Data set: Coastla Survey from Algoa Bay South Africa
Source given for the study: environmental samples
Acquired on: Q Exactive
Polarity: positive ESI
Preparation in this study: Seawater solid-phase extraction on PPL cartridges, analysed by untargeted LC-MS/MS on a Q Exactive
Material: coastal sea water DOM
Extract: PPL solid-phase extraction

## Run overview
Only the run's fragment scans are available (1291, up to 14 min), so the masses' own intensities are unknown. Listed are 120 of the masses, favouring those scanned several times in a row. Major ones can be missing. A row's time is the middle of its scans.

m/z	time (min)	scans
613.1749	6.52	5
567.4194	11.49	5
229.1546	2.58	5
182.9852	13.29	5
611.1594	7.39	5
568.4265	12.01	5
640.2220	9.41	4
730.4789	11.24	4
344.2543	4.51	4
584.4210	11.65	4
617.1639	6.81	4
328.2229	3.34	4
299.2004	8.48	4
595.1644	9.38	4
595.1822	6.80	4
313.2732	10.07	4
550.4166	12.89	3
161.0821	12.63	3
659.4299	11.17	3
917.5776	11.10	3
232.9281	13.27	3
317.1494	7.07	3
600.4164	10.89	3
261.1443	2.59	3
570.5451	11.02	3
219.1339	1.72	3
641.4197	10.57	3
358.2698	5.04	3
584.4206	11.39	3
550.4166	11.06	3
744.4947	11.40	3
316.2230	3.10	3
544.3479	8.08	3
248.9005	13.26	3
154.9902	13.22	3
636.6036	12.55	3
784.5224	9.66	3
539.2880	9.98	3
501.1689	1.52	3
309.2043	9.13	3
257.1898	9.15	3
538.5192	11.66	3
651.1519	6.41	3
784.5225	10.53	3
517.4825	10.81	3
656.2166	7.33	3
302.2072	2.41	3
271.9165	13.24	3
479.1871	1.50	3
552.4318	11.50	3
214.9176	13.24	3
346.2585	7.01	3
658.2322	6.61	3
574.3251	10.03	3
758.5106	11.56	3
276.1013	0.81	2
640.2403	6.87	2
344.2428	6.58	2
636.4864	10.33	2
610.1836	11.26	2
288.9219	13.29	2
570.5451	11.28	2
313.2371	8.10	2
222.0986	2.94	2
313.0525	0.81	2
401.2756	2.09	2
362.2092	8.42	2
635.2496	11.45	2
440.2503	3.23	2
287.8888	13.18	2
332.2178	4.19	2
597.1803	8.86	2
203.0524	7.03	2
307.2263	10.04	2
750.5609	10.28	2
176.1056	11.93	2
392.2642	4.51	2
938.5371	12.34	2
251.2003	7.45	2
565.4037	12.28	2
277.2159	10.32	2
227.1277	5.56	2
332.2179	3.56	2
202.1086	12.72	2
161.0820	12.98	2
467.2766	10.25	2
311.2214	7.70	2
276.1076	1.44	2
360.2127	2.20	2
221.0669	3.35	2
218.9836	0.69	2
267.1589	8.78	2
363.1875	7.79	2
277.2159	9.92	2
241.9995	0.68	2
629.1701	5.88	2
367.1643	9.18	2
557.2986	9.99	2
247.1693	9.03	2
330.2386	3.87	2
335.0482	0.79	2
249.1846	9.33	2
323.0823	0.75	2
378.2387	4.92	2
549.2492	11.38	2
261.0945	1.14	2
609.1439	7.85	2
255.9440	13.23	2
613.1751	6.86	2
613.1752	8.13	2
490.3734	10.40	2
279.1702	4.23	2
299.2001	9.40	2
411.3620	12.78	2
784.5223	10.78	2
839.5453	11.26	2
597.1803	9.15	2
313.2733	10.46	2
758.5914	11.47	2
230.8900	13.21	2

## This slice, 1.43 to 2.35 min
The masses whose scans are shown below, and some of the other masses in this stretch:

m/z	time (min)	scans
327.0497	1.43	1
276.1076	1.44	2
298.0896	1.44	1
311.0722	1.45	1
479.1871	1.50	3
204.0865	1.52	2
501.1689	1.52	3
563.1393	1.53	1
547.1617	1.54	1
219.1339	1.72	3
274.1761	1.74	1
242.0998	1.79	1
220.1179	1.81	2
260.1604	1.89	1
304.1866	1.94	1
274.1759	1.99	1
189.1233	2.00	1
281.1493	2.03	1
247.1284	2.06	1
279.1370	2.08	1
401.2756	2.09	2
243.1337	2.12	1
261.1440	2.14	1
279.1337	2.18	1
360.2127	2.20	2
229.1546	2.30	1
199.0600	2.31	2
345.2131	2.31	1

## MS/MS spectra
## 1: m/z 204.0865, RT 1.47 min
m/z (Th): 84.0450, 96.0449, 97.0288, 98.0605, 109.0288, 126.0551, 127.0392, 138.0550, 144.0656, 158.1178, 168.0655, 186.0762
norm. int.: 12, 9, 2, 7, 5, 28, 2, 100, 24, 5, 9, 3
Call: The ion is C8H14NO5+. Estimated probability 1.00. Likely class: Organooxygen compounds.
Annotated peaks:
84.0450 C4H6NO+
96.0449 C5H6NO+
98.0605 C5H8NO+
109.0288 C6H5O2+
126.0551 C6H8NO2+ loss of C2H6O3
138.0550 C7H8NO2+
144.0656 C6H10NO3+ loss of C2H4O2
168.0655 C8H10NO3+ loss of 2 H2O

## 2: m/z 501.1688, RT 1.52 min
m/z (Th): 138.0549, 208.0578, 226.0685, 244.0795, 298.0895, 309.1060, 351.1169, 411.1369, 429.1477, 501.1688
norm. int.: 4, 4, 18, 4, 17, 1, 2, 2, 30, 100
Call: Likely (NAG)(anNAM)-None, CC(=O)NC1C(OC2C3COC(O3)C(NC(C)=O)C2OC(C)C(=O)O)OC(CO)C(O)C1O (C19H30N2O12, [M+Na]+). Estimated probability 0.77.
Annotated peaks:
138.0549 C7H8NO2+
208.0578 C8H11NNaO4+
226.0685 C8H13NNaO5+
244.0795 C8H15NNaO6+
298.0895 C11H17NNaO7+
351.1169 C14H20N2NaO7+
411.1369 C16H24N2NaO9+ loss of C3H6O3
429.1477 C16H26N2NaO10+ loss of C3H4O2
501.1688 C19H30N2NaO12+ (precursor)
Candidates for C19H30N2O12 [M+Na]+, with the chance of each:
(NAG)(anNAM)-None, CC(=O)NC1C(OC2C3COC(O3)C(NC(C)=O)C2OC(C)C(=O)O)OC(CO)C(O)C1O 0.77
none of these 0.23

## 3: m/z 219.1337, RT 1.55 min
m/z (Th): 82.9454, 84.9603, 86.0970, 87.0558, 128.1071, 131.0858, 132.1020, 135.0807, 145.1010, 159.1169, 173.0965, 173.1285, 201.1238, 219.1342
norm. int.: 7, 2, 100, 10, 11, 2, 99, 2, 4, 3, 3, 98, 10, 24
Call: [M+H]+ of C9H18N2O4. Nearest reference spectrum Serylleucine, CC(C)CC(NC(=O)C(N)CO)C(=O)O; the fit is partial, so an isomer is as likely. Compound class: Organic acids and derivatives / Carboxylic acids and derivatives.
Annotated peaks:
86.0970 C5H12N+
87.0558 C3H7N2O+
132.1020 C6H14NO2+ loss of C3H5NO2
173.1285 C8H17N2O2+ loss of CH2O2
201.1238 C9H17N2O3+ loss of H2O
219.1342 C9H19N2O4+ (precursor)

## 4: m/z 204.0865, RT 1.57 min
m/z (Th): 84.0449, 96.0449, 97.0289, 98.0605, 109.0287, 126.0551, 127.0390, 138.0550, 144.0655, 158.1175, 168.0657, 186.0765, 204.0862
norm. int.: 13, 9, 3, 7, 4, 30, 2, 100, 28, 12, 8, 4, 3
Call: The ion is C8H14NO5+. Estimated probability 1.00. Likely class: Organooxygen compounds.
Annotated peaks:
84.0449 C4H6NO+
96.0449 C5H6NO+
98.0605 C5H8NO+
126.0551 C6H8NO2+ loss of C2H6O3
138.0550 C7H8NO2+
144.0655 C6H10NO3+ loss of C2H4O2
168.0657 C8H10NO3+ loss of 2 H2O
204.0862 C8H14NO5+ (precursor)

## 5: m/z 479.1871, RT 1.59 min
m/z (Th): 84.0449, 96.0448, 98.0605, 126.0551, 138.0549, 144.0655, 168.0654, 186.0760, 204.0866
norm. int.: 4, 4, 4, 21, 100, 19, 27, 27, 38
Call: Comes out with scan 2, and the two masses fit one molecule, C19H30N2O12, as [M+Na]+ there and [M+H]+ here. Without that clue: Likely (NAG)(NAM)-None, CC(=O)NC1C(OC2C(CO)OC(O)C(NC(C)=O)C2OC(C)C(=O)O)OC(CO)C(O)C1O or a close isomer (C19H32N2O13, [M+H-H2O]+). Estimated probability 0.82. Likely class: Organooxygen compounds.
Annotated peaks:
98.0605 C5H8NO+
126.0551 C6H8NO2+
138.0549 C7H8NO2+
144.0655 C6H10NO3+
168.0654 C8H10NO3+
186.0760 C8H12NO4+
204.0866 C8H14NO5+
Candidates, with the chance of each:
(NAG)(NAM)-None, CC(=O)NC1C(OC2C(CO)OC(O)C(NC(C)=O)C2OC(C)C(=O)O)OC(CO)C(O)C1O as [M+H-H2O]+ 0.48
(NAG)(anNAM)-None, CC(=O)NC1C(OC2C3COC(O3)C(NC(C)=O)C2OC(C)C(=O)O)OC(CO)C(O)C1O as [M+H]+ 0.07
beta-MurNAc-(1->4)-GlcpNAc, CC(=O)NC1C(O)OC(CO)C(OC2OC(CO)C(O)C(OC(C)C(=O)O)C2NC(C)=O)C1O as [M+H-H2O]+ 0.07
CC(=O)NC1C(OC(=O)C(C)OC2C(O)C(CO)OC(O)C2NC(C)=O)OC(CO)C(O)C1O as [M+H-H2O]+ 0.03
none of these 0.35

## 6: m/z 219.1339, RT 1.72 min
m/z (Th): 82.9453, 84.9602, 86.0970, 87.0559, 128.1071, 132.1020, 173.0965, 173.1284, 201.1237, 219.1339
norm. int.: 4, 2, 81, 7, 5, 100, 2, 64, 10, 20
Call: Level 2: Serylleucine | C9H18N2O4 | [M+H]+ | CC(C)CC(NC(=O)C(N)CO)C(=O)O A positional isomer or stereoisomer could give the same spectrum. (Organic acids and derivatives / Carboxylic acids and derivatives).
Annotated peaks:
86.0970 C5H12N+
87.0559 C3H7N2O+
132.1020 C6H14NO2+ loss of C3H5NO2
173.1284 C8H17N2O2+ loss of CH2O2
201.1237 C9H17N2O3+ loss of H2O
219.1339 C9H19N2O4+ (precursor)

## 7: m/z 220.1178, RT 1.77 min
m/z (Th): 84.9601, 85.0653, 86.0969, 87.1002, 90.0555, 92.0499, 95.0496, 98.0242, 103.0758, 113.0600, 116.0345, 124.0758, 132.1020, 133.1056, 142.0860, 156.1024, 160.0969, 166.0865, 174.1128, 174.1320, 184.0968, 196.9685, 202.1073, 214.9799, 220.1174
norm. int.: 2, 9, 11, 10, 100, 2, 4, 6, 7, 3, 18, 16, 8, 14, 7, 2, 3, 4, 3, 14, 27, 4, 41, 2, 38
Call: [M+H]+, C9H17NO5, CC(C)(CO)C(O)C(=O)NCCC(=O)O, pantothenic acid [level 2]. Belongs to Organic oxygen compounds > Organooxygen compounds.
Annotated peaks:
85.0653 C5H9O+
86.0969 C5H12N+
90.0555 C3H8NO2+
95.0496 C6H7O+
98.0242 C4H4NO2+
103.0758 C5H11O2+ (piece *C(O)C(C)(C)CO)
113.0600 C6H9O2+
116.0345 C4H6NO3+ (piece *C(=O)NCCC(=O)O)
124.0758 C7H10NO+
142.0860 C7H12NO2+ loss of C2H6O3
156.1024 C8H14NO2+ loss of CH2O2 + H2O
160.0969 C7H14NO3+ (piece *CNC(=O)C(O)C(C)(C)CO)
166.0865 C9H12NO2+ loss of 3 H2O
174.1128 C8H16NO3+ loss of CH2O2
184.0968 C9H14NO3+ loss of 2 H2O
202.1073 C9H16NO4+ loss of H2O
220.1174 C9H18NO5+ (precursor)

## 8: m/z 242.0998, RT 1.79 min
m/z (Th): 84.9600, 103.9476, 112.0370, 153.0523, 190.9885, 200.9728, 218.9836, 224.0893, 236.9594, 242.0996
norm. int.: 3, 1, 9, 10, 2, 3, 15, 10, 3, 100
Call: Comes out with scan 7, and together they fit one molecule, C9H17NO5, as [M+H]+ there and [M+Na]+ here. Tentatively pantothenic acid, CC(C)(CO)C(O)C(=O)NCCC(=O)O (C9H17NO5, [M+Na]+). Estimated probability 0.63.
Annotated peaks:
112.0370 C3H7NNaO2+
153.0523 C6H10NaO3+ loss of C3H7NO2
224.0893 C9H15NNaO4+ loss of H2O
242.0996 C9H17NNaO5+ (precursor)
Candidates for C9H17NO5 [M+Na]+, with the chance of each:
pantothenic acid, CC(C)(CO)C(O)C(=O)NCCC(=O)O 0.63
none of these 0.37

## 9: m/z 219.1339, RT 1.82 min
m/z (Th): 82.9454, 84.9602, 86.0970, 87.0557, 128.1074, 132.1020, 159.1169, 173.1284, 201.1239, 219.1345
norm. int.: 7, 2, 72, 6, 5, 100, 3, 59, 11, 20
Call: C9H18N2O4, [M+H]+: Serylleucine or an isomer (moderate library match). CC(C)CC(NC(=O)C(N)CO)C(=O)O. Class: Carboxylic acids and derivatives.
Annotated peaks:
86.0970 C5H12N+
87.0557 C3H7N2O+
132.1020 C6H14NO2+ loss of C3H5NO2
173.1284 C8H17N2O2+ loss of CH2O2
201.1239 C9H17N2O3+ loss of H2O
219.1345 C9H19N2O4+ (precursor)

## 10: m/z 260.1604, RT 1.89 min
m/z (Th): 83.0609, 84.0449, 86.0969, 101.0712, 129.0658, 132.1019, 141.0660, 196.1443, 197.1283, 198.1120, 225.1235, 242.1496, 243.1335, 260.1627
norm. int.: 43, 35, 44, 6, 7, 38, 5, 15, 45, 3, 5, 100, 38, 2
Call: C11H22N3O4+; most likely C11H21N3O4 as [M+H]+. No structure assigned. Estimated probability 0.98. Likely class: Carboxylic acids and derivatives.
Annotated peaks:
83.0609 C4H7N2+
84.0449 C4H6NO+
86.0969 C5H12N+
101.0712 C4H9N2O+
129.0658 C5H9N2O2+
132.1019 C6H14NO2+
141.0660 C6H9N2O2+
196.1443 C10H18N3O+ loss of CH2O2 + H2O
197.1283 C10H17N2O2+ loss of CH5NO2
225.1235 C11H17N2O3+ loss of H2O + NH3
242.1496 C11H20N3O3+ loss of H2O
243.1335 C11H19N2O4+ loss of NH3
260.1627 C11H22N3O4+ (precursor)
Candidates for C11H21N3O4 [M+H]+, with the chance of each:
Gln-Ile, CCC(C)C(NC(=O)C(N)CCC(N)=O)C(=O)O 0.10
Gln-Leu, CC(C)CC(NC(=O)C(N)CCC(N)=O)C(=O)O 0.06
none of these 0.84

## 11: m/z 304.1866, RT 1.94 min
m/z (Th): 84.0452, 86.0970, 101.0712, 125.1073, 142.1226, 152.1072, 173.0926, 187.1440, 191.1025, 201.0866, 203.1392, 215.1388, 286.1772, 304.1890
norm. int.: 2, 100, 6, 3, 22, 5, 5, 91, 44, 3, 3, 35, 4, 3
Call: C13H26N3O5+; most likely C13H25N3O5 as [M+H]+. No structure assigned. Estimated probability 1.00.
Annotated peaks:
86.0970 C5H12N+
101.0712 C4H9N2O+
142.1226 C8H16NO+
152.1072 C9H14NO+
173.0926 C7H13N2O3+
187.1440 C9H19N2O2+
191.1025 C7H15N2O4+
215.1388 C10H19N2O3+ loss of C3H7NO2
304.1890 C13H26N3O5+ (precursor)

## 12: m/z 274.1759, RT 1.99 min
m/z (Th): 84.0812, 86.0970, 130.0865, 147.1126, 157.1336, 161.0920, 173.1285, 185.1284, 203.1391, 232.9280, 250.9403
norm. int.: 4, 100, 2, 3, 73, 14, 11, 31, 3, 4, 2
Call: C12H24N3O4+; most likely C12H23N3O4 as [M+H]+. No structure assigned. Estimated probability 0.98. Likely class: Polypeptides.
Annotated peaks:
86.0970 C5H12N+
157.1336 C8H17N2O+
161.0920 C6H13N2O3+
173.1285 C8H17N2O2+
185.1284 C9H17N2O2+ loss of C3H7NO2
Candidates for C12H23N3O4 [M+H]+, with the chance of each:
Ile-Ala-Ala, CCC(C)C(N)C(=O)NC(C)C(=O)NC(C)C(=O)O 0.13
Leu-Ala-Ala, CC(C)CC(N)C(=O)NC(C)C(=O)NC(C)C(=O)O 0.07
Ala-Ile-Ala, CCC(C)C(NC(=O)C(C)N)C(=O)NC(C)C(=O)O 0.05
Ala-Leu-Ala, CC(C)CC(NC(=O)C(C)N)C(=O)NC(C)C(=O)O 0.03
none of these 0.72

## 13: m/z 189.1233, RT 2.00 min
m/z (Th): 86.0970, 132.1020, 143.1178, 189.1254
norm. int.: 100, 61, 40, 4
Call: The ion is C8H17N2O3+. Estimated probability 1.00. Likely class: Carboxylic acids and derivatives.
Annotated peaks:
86.0970 C5H12N+
132.1020 C6H14NO2+ loss of C2H3NO
143.1178 C7H15N2O+ loss of CH2O2
189.1254 C8H17N2O3+ (precursor)

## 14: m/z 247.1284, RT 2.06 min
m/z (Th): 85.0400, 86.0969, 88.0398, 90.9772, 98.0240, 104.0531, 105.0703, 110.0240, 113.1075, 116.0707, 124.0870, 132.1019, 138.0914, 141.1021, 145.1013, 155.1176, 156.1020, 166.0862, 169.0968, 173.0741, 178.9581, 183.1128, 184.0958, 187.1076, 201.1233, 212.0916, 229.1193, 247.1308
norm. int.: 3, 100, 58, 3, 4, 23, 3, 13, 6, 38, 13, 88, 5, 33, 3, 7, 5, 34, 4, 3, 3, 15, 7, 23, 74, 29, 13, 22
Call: C10H19N2O5+; most likely C10H18N2O5 as [M+H]+. No structure assigned. Estimated probability 0.97. Likely class: Carboxylic acids and derivatives.
Annotated peaks:
86.0969 C5H12N+
88.0398 C3H6NO2+
110.0240 C5H4NO2+
113.1075 C6H13N2+
116.0707 C5H10NO2+
132.1019 C6H14NO2+
138.0914 C8H12NO+
141.1021 C7H13N2O+
155.1176 C8H15N2O+ loss of C2H4O4
156.1020 C8H14NO2+ loss of C2H5NO3
166.0862 C9H12NO2+
183.1128 C9H15N2O2+ loss of CH2O2 + H2O
187.1076 C8H15N2O3+ loss of C2H4O2
201.1233 C9H17N2O3+ loss of CH2O2
212.0916 C10H14NO4+ loss of H2O + NH3
229.1193 C10H17N2O4+ loss of H2O
247.1308 C10H19N2O5+ (precursor)

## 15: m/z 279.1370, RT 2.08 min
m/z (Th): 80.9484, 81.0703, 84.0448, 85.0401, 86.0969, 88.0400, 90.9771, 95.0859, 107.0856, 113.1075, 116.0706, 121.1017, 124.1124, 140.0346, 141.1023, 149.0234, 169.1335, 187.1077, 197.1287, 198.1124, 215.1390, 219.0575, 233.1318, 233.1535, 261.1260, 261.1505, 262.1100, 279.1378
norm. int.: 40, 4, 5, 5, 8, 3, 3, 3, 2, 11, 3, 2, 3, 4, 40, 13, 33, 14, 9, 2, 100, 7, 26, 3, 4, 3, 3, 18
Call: C11H23N2O4S+; most likely C11H22N2O4S as [M+H]+. No structure assigned. Estimated probability 0.94. Likely class: Carboxylic acids and derivatives.
Annotated peaks:
84.0448 C4H6NO+
85.0401 C3H5N2O+
86.0969 C5H12N+
113.1075 C6H13N2+
141.1023 C7H13N2O+
149.0234 C8H5O3+
169.1335 C9H17N2O+
187.1077 C8H15N2O3+ loss of C3H8OS
197.1287 C10H17N2O2+
215.1390 C10H19N2O3+ loss of CH4OS
233.1318 C10H21N2O2S+ loss of CH2O2
279.1378 C11H23N2O4S+ (precursor)

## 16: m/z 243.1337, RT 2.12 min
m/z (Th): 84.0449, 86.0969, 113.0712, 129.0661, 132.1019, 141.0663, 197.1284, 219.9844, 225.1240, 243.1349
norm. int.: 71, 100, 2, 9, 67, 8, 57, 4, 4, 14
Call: The ion is C11H19N2O4+. Estimated probability 1.00. Likely class: Carboxylic acids and derivatives.
Annotated peaks:
84.0449 C4H6NO+
86.0969 C5H12N+
129.0661 C5H9N2O2+
132.1019 C6H14NO2+
141.0663 C6H9N2O2+
197.1284 C10H17N2O2+ loss of CH2O2
225.1240 C11H17N2O3+ loss of H2O
243.1349 C11H19N2O4+ (precursor)

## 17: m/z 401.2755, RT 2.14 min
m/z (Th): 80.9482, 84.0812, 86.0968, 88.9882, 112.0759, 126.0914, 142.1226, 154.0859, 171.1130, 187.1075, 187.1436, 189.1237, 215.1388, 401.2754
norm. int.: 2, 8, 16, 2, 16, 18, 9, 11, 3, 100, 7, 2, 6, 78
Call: Tentative composition C19H37N4O5+. The call may need more than this one scan. Estimated probability 0.59.
Annotated peaks:
84.0812 C5H10N+
86.0968 C5H12N+
112.0759 C6H10NO+
126.0914 C7H12NO+
142.1226 C8H16NO+
154.0859 C8H12NO2+
187.1075 C8H15N2O3+
187.1436 C9H19N2O2+
215.1388 C10H19N2O3+
401.2754 C19H37N4O5+ (precursor)

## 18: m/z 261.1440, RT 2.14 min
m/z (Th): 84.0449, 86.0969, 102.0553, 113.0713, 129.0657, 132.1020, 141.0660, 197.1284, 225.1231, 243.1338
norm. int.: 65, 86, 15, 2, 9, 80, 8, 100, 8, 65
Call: C11H21N2O5+; most likely C11H20N2O5 as [M+H]+. No structure assigned. Estimated probability 0.98. Likely class: Carboxylic acids and derivatives.
Annotated peaks:
84.0449 C4H6NO+
86.0969 C5H12N+
102.0553 C4H8NO2+
129.0657 C5H9N2O2+
132.1020 C6H14NO2+
141.0660 C6H9N2O2+
197.1284 C10H17N2O2+ loss of CH2O2 + H2O
225.1231 C11H17N2O3+ loss of 2 H2O
243.1338 C11H19N2O4+ loss of H2O
Candidates for C11H20N2O5 [M+H]+, with the chance of each:
Glu-Leu, CC(C)CC(NC(=O)C(N)CCC(=O)O)C(=O)O 0.50
glutamylisoleucine, CCC(C)C(NC(=O)C(N)CCC(=O)O)C(=O)O 0.04
none of these 0.46

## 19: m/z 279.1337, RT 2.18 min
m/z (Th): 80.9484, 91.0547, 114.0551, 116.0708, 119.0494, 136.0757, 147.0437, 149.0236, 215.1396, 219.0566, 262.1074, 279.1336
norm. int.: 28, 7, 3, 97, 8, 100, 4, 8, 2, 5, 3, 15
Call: [M+H]+, C14H18N2O4, NC(Cc1ccc(O)cc1)C(=O)N1CCCC1C(=O)O, tyrosyl-proline [level 2]. Belongs to Carboxylic acids and derivatives.
Annotated peaks:
91.0547 C7H7+ benzyl/tropylium
114.0551 C5H8NO2+ (piece *N1CCCC1C(=O)O)
116.0708 C5H10NO2+ (piece *N1CCCC1C(=O)O)
119.0494 C8H7O+
136.0757 C8H10NO+ tyrosine immonium
147.0437 C9H7O2+
262.1074 C14H16NO4+ loss of NH3
279.1336 C14H19N2O4+ (precursor)

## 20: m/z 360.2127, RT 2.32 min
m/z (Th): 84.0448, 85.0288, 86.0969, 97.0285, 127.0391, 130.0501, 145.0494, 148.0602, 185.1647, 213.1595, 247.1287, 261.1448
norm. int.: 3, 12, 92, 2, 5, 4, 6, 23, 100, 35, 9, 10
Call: C16H30N3O6+; most likely C16H29N3O6 as [M+H]+. No structure assigned. Estimated probability 0.99. Likely class: Polypeptides.
Annotated peaks:
85.0288 C4H5O2+
86.0969 C5H12N+
127.0391 C6H7O3+
145.0494 C6H9O4+
148.0602 C5H10NO4+
185.1647 C10H21N2O+
213.1595 C11H21N2O2+
247.1287 C10H19N2O5+
261.1448 C11H21N2O5+ loss of C5H9NO
Candidates for C16H29N3O6 [M+H]+, with the chance of each:
Leu-Val-Glu, CC(C)CC(N)C(=O)NC(C(=O)NC(CCC(=O)O)C(=O)O)C(C)C 0.18
Ile-Val-Glu, CCC(C)C(N)C(=O)NC(C(=O)NC(CCC(=O)O)C(=O)O)C(C)C 0.09
Val-Leu-Glu, CC(C)CC(NC(=O)C(N)C(C)C)C(=O)NC(CCC(=O)O)C(=O)O 0.04
none of these 0.69

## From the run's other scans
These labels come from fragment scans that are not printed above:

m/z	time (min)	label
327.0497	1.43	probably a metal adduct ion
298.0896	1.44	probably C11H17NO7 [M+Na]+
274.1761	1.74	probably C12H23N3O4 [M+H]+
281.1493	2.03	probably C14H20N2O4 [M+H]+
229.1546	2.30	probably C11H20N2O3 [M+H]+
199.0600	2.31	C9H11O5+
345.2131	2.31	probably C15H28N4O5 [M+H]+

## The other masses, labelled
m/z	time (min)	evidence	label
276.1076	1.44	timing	probably [M+H]+ of the molecule that gives 298.0896 (C11H17NO7)
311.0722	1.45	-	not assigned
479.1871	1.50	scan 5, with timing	likely (NAG)(NAM)-None or an isomer, C19H32N2O13 [M+H-H2O]+, though it may just be [M+H]+ of the molecule that gives 501.1689 (likely (NAG)(anNAM)-None)
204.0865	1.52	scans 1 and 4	C8H14NO5+
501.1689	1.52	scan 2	likely (NAG)(anNAM)-None, C19H30N2O12 [M+Na]+
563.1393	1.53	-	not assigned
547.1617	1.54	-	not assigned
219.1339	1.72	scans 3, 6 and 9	putatively Serylleucine or an isomer, C9H18N2O4 [M+H]+
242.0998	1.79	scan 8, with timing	probably [M+Na]+ of the molecule that gives 220.1179 (putatively pantothenic acid)
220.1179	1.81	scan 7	putatively pantothenic acid, C9H17NO5 [M+H]+
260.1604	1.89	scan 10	probably C11H21N3O4 [M+H]+
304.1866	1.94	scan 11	probably C13H25N3O5 [M+H]+
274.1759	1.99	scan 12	probably C12H23N3O4 [M+H]+
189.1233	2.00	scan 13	C8H17N2O3+
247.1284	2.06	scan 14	probably C10H18N2O5 [M+H]+
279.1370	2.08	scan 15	probably C11H22N2O4S [M+H]+
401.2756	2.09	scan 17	tentatively C19H37N4O5+
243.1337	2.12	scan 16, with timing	probably [M+H-H2O]+ of the molecule that gives 261.1440 (C11H20N2O5)
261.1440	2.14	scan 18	probably C11H20N2O5 [M+H]+
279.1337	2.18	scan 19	putatively tyrosyl-proline, C14H18N2O4 [M+H]+
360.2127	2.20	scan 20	probably C16H29N3O6 [M+H]+

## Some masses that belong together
- At 1.44 min, 2 masses probably come from one molecule, C11H17NO7: 298.0896 [M+Na]+ and 276.1076 [M+H]+.
- At 1.81 min, 2 masses probably come from one molecule, putatively pantothenic acid (C9H17NO5): 220.1179 [M+H]+ and 242.0998 [M+Na]+.
- At 2.14 min, 2 masses probably come from one molecule, C11H20N2O5: 261.1440 [M+H]+ and 243.1337 [M+H-H2O]+.